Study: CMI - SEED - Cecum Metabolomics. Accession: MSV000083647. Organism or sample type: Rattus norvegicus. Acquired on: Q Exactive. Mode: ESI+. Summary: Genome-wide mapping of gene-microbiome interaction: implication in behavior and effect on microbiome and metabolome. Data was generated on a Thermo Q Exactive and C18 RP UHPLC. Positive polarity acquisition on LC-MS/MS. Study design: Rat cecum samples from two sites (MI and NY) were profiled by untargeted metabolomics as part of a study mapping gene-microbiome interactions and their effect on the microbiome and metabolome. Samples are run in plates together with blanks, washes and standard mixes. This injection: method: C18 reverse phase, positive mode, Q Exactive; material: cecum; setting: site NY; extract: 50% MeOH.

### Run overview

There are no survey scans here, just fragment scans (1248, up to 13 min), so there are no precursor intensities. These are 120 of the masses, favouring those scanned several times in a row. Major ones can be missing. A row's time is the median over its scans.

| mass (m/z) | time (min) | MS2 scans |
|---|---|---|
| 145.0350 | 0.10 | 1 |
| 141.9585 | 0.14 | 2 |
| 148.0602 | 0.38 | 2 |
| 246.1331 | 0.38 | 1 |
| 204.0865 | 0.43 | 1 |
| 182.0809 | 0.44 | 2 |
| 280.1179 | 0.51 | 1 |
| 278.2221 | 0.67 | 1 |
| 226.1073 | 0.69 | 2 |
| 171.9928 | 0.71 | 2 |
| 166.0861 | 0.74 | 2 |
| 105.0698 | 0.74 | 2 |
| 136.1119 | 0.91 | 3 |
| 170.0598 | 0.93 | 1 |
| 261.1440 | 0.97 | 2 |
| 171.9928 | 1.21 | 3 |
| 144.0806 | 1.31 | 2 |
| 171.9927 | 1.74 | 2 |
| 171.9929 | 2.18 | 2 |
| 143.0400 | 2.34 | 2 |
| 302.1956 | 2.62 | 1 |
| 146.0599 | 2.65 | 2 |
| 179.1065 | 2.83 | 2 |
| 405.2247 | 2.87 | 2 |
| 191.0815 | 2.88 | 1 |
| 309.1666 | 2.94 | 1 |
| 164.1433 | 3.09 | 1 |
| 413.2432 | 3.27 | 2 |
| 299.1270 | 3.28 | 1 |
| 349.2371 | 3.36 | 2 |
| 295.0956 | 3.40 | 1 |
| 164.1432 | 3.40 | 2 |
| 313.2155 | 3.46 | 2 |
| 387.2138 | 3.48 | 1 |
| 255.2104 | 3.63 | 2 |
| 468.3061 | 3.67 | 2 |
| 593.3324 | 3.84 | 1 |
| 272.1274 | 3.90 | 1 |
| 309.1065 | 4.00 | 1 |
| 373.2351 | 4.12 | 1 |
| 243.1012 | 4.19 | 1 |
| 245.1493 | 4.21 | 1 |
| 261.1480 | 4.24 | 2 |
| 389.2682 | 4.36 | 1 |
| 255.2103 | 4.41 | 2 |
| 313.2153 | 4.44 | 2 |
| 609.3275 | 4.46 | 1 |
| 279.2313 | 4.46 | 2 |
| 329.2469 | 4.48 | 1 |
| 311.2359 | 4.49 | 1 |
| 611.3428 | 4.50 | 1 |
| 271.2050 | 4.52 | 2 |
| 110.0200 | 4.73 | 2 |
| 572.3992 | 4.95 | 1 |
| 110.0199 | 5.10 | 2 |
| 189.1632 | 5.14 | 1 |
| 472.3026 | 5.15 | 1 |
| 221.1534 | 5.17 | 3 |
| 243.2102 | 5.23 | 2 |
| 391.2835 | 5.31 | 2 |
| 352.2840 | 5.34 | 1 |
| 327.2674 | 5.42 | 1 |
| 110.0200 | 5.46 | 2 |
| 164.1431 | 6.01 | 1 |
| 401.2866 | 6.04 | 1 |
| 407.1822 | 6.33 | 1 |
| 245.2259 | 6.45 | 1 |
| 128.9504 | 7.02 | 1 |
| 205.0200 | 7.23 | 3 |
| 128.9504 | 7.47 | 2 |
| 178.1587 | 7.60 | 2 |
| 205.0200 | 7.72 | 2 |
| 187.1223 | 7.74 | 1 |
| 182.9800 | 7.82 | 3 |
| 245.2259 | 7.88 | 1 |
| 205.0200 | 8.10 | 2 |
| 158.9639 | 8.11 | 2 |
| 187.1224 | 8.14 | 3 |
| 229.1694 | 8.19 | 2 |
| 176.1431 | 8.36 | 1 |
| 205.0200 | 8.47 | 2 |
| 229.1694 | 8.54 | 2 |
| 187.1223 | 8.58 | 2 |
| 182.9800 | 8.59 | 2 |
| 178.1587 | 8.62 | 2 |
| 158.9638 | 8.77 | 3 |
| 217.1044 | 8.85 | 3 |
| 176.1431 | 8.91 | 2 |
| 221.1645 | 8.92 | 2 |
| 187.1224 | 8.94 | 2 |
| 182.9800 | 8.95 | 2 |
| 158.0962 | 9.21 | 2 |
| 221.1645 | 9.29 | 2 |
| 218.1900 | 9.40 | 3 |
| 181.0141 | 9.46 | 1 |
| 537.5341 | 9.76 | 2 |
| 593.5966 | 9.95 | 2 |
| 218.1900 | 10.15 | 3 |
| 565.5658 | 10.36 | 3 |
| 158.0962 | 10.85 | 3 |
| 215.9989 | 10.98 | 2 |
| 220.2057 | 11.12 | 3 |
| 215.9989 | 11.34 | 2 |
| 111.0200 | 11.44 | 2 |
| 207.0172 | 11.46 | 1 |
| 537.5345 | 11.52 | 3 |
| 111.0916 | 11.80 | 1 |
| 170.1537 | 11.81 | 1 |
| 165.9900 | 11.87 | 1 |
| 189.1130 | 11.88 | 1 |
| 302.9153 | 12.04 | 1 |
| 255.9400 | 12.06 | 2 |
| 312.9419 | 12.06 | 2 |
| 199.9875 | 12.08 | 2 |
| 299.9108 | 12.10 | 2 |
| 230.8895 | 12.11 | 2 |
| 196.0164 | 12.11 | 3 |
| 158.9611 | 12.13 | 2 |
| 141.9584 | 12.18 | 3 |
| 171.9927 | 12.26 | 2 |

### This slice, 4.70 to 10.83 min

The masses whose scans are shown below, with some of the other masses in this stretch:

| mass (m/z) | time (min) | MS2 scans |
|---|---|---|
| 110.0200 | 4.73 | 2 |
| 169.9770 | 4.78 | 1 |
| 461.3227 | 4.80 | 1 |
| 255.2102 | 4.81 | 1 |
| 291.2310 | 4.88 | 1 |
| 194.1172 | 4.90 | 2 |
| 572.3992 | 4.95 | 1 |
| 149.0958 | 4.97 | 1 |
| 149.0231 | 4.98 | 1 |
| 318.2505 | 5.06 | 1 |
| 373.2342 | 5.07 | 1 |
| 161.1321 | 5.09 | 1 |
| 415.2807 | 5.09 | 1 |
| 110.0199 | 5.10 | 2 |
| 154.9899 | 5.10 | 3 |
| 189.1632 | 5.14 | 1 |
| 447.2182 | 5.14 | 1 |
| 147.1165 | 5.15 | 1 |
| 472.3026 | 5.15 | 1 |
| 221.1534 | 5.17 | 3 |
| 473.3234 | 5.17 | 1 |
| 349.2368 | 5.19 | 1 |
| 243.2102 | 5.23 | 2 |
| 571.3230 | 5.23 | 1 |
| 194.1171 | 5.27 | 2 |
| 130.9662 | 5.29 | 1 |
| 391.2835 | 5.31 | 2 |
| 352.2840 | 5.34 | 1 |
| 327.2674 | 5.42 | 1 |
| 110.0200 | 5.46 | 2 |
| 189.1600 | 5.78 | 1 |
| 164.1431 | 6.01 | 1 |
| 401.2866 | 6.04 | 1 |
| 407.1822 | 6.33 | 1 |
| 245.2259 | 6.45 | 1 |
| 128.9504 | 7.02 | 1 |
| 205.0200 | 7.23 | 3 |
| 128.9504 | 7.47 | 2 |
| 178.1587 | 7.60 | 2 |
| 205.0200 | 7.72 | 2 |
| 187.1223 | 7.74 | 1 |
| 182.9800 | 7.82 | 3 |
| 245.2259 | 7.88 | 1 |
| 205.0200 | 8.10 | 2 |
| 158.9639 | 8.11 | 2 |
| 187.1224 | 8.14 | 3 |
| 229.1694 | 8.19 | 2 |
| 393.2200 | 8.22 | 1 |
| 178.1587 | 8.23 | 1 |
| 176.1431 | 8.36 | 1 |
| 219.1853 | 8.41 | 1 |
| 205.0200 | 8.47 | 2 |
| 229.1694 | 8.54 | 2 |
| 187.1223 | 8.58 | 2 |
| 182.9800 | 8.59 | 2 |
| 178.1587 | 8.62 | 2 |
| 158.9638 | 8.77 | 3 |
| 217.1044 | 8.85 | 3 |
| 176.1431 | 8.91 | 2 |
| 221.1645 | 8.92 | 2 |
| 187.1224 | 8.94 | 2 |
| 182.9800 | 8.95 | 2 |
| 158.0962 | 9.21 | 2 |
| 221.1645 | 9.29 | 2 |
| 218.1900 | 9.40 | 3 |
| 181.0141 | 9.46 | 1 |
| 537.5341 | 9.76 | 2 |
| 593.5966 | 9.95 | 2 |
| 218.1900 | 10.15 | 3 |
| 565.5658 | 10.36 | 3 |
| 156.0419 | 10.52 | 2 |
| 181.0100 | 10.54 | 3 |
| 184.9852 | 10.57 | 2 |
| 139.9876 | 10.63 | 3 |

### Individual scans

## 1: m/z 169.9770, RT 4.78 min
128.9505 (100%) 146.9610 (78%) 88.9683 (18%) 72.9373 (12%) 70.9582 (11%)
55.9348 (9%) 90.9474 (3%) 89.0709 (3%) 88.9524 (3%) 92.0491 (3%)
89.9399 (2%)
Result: Likely inorganic or metal-containing ion.

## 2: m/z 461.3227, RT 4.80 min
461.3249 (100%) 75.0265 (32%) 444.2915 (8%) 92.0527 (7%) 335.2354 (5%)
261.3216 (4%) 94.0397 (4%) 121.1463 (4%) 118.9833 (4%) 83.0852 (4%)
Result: Fragments with one fitting formula: 94.0397 C4H4N3+, 83.0852 C6H11+.

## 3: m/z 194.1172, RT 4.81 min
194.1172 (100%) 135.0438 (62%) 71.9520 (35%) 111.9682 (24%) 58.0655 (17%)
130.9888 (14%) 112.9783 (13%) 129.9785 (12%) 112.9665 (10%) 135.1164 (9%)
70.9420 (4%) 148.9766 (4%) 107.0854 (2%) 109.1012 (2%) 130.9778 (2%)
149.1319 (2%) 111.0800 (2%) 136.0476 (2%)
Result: Ion C11H16NO2+, likely [M]+ of C11H16NO2; structure open.

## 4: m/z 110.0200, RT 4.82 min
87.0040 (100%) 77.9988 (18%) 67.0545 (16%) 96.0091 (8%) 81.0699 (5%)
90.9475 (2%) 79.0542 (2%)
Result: Likely inorganic or metal-containing ion. A better scan would help confirm this.

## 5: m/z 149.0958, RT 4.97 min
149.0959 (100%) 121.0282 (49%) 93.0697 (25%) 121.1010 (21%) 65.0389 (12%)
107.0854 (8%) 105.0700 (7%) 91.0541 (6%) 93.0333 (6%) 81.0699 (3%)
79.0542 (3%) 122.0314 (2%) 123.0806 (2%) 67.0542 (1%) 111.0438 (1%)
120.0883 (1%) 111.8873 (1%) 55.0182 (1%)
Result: Ion formula C10H13O+; adduct and structure open.
Structure candidates for C10H14O2 [M+H-H2O]+, most likely first:
  46% Perillic acid, C=C(C)C1CC=C(C(=O)O)CC1
  54% other
Peak formulas, by exact mass:
  65.0389 C5H5+ loss of C5H8O
  79.0542 C6H7+ loss of C4H6O
  81.0699 C6H9+ loss of C4H4O
  91.0541 C7H7+ loss of C3H6O
  93.0333 C6H5O+ loss of C4H8
  93.0697 C7H9+ loss of C3H4O
  105.0700 C8H9+ loss of C2H4O
  107.0854 C8H11+ loss of C2H2O
  121.1010 C9H13+ loss of CO
  149.0959 precursor

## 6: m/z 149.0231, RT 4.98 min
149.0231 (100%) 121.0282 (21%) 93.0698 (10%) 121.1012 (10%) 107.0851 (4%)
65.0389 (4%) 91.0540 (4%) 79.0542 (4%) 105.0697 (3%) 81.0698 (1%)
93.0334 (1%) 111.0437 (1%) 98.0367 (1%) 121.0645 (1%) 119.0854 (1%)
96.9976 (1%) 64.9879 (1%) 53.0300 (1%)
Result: Ion formula C8H5O3+; adduct and structure open.

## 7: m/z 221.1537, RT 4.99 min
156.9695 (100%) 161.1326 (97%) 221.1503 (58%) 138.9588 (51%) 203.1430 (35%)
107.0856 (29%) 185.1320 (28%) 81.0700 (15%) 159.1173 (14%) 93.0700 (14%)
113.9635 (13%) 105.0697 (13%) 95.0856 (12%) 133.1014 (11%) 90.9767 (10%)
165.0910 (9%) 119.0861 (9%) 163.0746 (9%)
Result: Mass differences fit H2O to 203.1430, 2 H2O to 185.1320, C2H4O2 to 161.1326. Fragments with one fitting formula: 165.0910 C10H13O2+, 161.1326 C12H17+, 133.1014 C10H13+, 107.0856 C8H11+, 105.0697 C8H9+, 95.0856 C7H11+, 93.0700 C7H9+, 81.0700 C6H9+.

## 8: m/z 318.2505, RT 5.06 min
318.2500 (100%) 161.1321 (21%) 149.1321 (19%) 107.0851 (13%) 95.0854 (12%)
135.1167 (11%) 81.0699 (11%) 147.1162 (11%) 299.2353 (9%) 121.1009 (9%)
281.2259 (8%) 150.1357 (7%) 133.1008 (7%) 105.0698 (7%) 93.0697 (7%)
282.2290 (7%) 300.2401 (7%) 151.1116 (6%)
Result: Ion C21H33O2+, likely [M+H]+ of C21H32O2; structure open. What was isolated is the M+1 isotope of that ion.

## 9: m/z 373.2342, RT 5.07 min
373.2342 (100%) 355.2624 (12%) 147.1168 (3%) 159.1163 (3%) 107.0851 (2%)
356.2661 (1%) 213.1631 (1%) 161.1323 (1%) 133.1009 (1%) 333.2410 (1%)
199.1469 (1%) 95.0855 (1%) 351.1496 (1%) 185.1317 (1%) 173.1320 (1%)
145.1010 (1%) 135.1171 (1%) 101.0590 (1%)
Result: Tentative composition C21H34NaO4+.

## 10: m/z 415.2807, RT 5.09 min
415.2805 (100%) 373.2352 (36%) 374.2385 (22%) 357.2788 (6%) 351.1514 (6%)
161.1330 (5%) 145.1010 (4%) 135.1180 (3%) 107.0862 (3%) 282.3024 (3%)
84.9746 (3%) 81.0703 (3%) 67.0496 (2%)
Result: Ion C24H40NaO4+, likely [M+Na]+ of C24H40O4; structure open. Likely class: Steroids and steroid derivatives. A better scan would help confirm this.
Structure candidates for C24H40O4 [M+Na]+, most likely first:
  27% Deoxycholic acid, CC(CCC(=O)O)C1CCC2C3CCC4CC(O)CCC4(C)C3CC(O)C12C
  4% C=C1CCCC2C1(C)CCC(C)C2(C)CCC1(C)CCC(C(C)C(=O)O)OO1
  4% 2beta,3alpha-Dihydroxy-5beta-cholan-24-oic Acid, CC(CCC(=O)O)C1CCC2C3CCC4CC(O)C(O)CC4(C)C3CCC12C
  3% 11beta,12beta-Dihydroxy-5beta-cholan-24-oic Acid, CC(CCC(=O)O)C1CCC2C3CCC4CCCCC4(C)C3C(O)C(O)C12C
  62% other
Peak formulas, by exact mass:
  81.0703 C6H9+
  107.0862 C8H11+
  145.1010 C11H13+
  161.1330 C12H17+
  357.2788 C24H37O2+
  373.2352 C21H34NaO4+ loss of C3H6
  415.2805 precursor

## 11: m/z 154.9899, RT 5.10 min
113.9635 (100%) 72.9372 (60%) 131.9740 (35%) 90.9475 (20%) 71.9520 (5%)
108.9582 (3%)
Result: Likely inorganic or metal-containing ion.

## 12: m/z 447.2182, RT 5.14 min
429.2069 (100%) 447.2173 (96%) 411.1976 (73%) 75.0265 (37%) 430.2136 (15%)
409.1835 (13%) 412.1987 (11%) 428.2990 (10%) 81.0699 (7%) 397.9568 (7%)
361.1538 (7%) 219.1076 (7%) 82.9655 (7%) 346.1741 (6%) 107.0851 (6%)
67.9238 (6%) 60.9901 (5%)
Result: Mass differences fit H2O to 429.2069, 2 H2O to 411.1976. Fragments with one fitting formula: 107.0851 C8H11+, 81.0699 C6H9+.

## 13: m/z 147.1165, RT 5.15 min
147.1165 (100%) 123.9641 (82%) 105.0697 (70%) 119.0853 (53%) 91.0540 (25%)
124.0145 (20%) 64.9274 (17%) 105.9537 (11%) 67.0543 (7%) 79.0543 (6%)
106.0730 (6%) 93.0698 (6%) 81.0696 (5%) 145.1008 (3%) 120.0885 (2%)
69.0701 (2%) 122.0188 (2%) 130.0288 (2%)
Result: Tentative composition C11H15+.
Peak formulas, by exact mass:
  67.0543 C5H7+ loss of C6H8
  79.0543 C6H7+ loss of C5H8
  81.0696 C6H9+ loss of C5H6
  91.0540 C7H7+ loss of C4H8
  93.0698 C7H9+ loss of C4H6
  105.0697 C8H9+ loss of C3H6
  119.0853 C9H11+ loss of C2H4
  147.1165 precursor

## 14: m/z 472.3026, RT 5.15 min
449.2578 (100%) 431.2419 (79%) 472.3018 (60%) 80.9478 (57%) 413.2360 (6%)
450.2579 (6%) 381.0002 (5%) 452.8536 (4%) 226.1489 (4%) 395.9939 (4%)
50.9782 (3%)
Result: Tentative composition C26H43NNaO5+. Another ion of the same compound would help confirm this. Some main peaks are unassigned, so the spectrum may be mixed.

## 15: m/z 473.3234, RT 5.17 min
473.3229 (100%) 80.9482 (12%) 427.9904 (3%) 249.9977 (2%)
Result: Tentative composition C29H45O5+. A better scan would help confirm this.

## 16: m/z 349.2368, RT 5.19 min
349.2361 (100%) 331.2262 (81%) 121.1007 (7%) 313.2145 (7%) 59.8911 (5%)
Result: [M+H]+ of C21H32O4; a weak lead is Alfadolone, CC12CC(=O)C3C(CCC4CC(O)CCC43C)C1CCC2C(=O)CO or something close to it.
Structure candidates for C21H32O4 [M+H]+, most likely first:
  41% Alfadolone, CC12CC(=O)C3C(CCC4CC(O)CCC43C)C1CCC2C(=O)CO
  20% CC(=O)C1(O)CCC2C3CCC4CC(O)CCC4(C)C3C(=O)CC21C
  6% CC12CCC3CC1CCC1C2C(O)CC2(C=O)C(CCC12)C(CO)O3
  33% other
Peak formulas, by exact mass:
  121.1007 C9H13+
  313.2145 C21H29O2+ loss of 2 H2O
  331.2262 C21H31O3+ loss of H2O
  349.2361 precursor

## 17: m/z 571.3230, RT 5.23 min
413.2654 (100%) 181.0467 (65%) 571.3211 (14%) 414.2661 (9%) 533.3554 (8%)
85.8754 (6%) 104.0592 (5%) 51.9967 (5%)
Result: Tentative composition C31H48NaO8+.
Peak formulas, by exact mass:
  181.0467 C7H10NaO4+
  413.2654 C24H38NaO4+
  571.3211 precursor

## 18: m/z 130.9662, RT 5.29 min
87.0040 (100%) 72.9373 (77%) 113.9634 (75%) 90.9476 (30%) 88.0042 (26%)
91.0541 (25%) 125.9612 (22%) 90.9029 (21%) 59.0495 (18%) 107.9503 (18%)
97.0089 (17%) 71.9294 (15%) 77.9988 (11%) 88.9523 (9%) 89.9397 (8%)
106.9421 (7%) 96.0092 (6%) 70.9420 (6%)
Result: Likely inorganic or metal-containing ion.

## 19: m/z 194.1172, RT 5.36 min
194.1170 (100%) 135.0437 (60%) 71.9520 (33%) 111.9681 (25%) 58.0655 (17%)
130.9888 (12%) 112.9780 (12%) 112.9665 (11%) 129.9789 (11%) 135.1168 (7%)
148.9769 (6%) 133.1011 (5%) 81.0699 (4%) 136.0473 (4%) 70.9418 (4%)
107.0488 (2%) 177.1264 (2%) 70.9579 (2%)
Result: Ion C11H16NO2+, likely [M]+ of C11H16NO2; structure open.

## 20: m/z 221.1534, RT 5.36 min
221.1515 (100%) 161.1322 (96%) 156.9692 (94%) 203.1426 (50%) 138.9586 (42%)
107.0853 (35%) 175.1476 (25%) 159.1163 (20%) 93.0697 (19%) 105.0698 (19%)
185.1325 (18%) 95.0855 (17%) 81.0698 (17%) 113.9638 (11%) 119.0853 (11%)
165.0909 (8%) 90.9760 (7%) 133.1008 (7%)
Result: Mass differences fit H2O to 203.1426, 2 H2O to 185.1325, CH2O2 to 175.1476, C2H4O2 to 161.1322. Fragments with one fitting formula: 165.0909 C10H13O2+, 161.1322 C12H17+, 159.1163 C12H15+, 133.1008 C10H13+, 119.0853 C9H11+, 107.0853 C8H11+, 105.0698 C8H9+, 95.0855 C7H11+, 93.0697 C7H9+, 81.0698 C6H9+.

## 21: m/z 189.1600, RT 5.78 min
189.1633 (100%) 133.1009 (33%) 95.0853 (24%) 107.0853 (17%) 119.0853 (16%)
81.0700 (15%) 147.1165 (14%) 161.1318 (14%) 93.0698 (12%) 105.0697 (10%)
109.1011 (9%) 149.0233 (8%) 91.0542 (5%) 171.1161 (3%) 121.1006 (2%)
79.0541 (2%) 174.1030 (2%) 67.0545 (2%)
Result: Possibly a dimer of the ion at 95.0853. Fragments with one fitting formula: 109.1011 C8H13+, 95.0853 C7H11+, 81.0700 C6H9+.

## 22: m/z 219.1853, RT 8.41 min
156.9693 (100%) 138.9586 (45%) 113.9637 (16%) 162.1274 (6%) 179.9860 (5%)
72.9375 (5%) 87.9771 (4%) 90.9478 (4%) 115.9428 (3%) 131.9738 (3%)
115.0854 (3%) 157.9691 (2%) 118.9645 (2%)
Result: Tentative composition C14H23N2+. Another ion of the same compound would help confirm this. Some main peaks are unassigned, so the spectrum may be mixed.

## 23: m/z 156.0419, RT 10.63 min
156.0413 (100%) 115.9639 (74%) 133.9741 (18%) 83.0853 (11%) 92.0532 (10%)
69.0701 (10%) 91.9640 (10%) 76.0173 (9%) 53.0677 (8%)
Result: Likely inorganic or metal-containing ion. A better scan would help confirm this.

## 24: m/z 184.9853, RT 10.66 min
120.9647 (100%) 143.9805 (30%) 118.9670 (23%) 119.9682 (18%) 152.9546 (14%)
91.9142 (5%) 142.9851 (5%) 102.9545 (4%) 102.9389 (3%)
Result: Likely inorganic or metal-containing ion.

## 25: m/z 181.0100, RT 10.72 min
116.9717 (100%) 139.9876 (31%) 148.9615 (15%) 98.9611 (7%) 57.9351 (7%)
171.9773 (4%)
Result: Likely inorganic or metal-containing ion.

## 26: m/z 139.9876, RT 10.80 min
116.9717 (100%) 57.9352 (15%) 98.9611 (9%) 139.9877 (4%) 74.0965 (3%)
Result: Likely inorganic or metal-containing ion.

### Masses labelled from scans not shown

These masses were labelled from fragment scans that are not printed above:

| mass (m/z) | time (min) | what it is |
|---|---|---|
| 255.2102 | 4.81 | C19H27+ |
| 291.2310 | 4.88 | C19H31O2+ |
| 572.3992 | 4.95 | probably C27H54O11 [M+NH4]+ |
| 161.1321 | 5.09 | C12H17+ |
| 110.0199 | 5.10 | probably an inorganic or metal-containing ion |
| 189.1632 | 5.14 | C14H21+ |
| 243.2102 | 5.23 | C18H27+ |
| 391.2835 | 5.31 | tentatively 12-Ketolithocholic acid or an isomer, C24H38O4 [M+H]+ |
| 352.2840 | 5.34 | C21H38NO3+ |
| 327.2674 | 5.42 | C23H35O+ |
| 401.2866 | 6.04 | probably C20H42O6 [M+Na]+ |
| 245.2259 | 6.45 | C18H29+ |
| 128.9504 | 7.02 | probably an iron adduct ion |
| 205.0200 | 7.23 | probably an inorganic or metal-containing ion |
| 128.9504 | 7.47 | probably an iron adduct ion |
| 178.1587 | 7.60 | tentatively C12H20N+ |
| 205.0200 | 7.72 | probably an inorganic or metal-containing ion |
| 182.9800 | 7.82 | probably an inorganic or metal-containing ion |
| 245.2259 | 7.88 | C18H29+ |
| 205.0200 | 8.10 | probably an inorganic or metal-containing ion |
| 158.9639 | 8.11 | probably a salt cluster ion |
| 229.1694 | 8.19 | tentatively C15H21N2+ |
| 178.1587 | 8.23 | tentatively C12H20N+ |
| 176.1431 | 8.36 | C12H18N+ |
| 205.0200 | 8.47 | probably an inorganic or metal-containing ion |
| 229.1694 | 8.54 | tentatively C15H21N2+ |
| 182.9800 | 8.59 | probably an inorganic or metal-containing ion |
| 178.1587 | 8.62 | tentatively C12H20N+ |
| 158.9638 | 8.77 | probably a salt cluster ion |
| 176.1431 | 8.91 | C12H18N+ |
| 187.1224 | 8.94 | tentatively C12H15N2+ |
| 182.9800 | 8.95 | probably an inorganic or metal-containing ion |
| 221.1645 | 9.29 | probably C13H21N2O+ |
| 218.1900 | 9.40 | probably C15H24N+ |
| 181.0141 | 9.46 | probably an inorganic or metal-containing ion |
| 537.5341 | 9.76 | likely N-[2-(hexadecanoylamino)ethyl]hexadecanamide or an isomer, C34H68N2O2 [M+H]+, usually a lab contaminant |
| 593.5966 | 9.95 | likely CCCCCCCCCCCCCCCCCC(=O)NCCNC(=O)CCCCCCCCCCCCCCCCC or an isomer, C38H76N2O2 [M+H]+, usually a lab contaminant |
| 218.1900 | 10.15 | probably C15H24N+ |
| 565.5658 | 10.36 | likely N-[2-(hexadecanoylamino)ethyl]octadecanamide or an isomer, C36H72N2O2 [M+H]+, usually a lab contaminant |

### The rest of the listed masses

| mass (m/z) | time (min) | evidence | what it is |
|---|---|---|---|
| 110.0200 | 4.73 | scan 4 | probably an inorganic or metal-containing ion |
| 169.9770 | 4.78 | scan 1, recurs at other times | probably an inorganic or metal-containing ion (perhaps background, or a peak's tail) |
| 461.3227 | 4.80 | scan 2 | unknown |
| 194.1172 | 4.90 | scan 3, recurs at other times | probably C11H16NO2 [M]+ (perhaps background, or a peak's tail) |
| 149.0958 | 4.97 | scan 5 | C10H13O+ |
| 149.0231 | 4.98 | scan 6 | probably C8H5O3+ |
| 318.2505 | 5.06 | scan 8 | perhaps an isotope peak of C21H33O2+ |
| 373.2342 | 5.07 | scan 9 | tentatively C21H34NaO4+ |
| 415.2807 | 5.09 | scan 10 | probably C24H40O4 [M+Na]+ |
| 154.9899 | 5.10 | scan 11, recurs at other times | probably an inorganic or metal-containing ion (perhaps background, or a peak's tail) |
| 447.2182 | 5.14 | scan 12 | unknown |
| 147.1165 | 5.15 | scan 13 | tentatively C11H15+ |
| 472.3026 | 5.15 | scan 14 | tentatively C26H43NNaO5+ (the spectrum may be mixed) |
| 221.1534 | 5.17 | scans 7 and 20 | unknown |
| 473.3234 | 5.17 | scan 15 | tentatively C29H45O5+ |
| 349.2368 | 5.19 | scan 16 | tentatively Alfadolone or an isomer, C21H32O4 [M+H]+ |
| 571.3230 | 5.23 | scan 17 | tentatively C31H48NaO8+ |
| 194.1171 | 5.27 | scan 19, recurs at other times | probably C11H16NO2 [M]+ (perhaps background, or a peak's tail) |
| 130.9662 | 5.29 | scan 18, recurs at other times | probably an inorganic or metal-containing ion (perhaps background, or a peak's tail) |
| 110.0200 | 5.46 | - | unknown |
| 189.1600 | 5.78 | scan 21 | unknown |
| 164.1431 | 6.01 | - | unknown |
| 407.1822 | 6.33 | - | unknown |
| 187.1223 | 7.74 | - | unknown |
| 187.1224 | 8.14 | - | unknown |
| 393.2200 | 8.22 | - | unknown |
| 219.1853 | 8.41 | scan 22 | tentatively C14H23N2+ (the spectrum may be mixed) |
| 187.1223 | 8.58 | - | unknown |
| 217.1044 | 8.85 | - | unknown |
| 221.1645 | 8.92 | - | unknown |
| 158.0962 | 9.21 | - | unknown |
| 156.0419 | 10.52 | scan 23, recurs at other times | probably an inorganic or metal-containing ion (perhaps background, or a peak's tail) |
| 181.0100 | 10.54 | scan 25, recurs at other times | probably an inorganic or metal-containing ion (perhaps background, or a peak's tail) |
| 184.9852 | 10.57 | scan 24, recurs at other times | probably an inorganic or metal-containing ion (perhaps background, or a peak's tail) |
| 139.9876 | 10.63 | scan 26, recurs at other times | probably an inorganic or metal-containing ion (perhaps background, or a peak's tail) |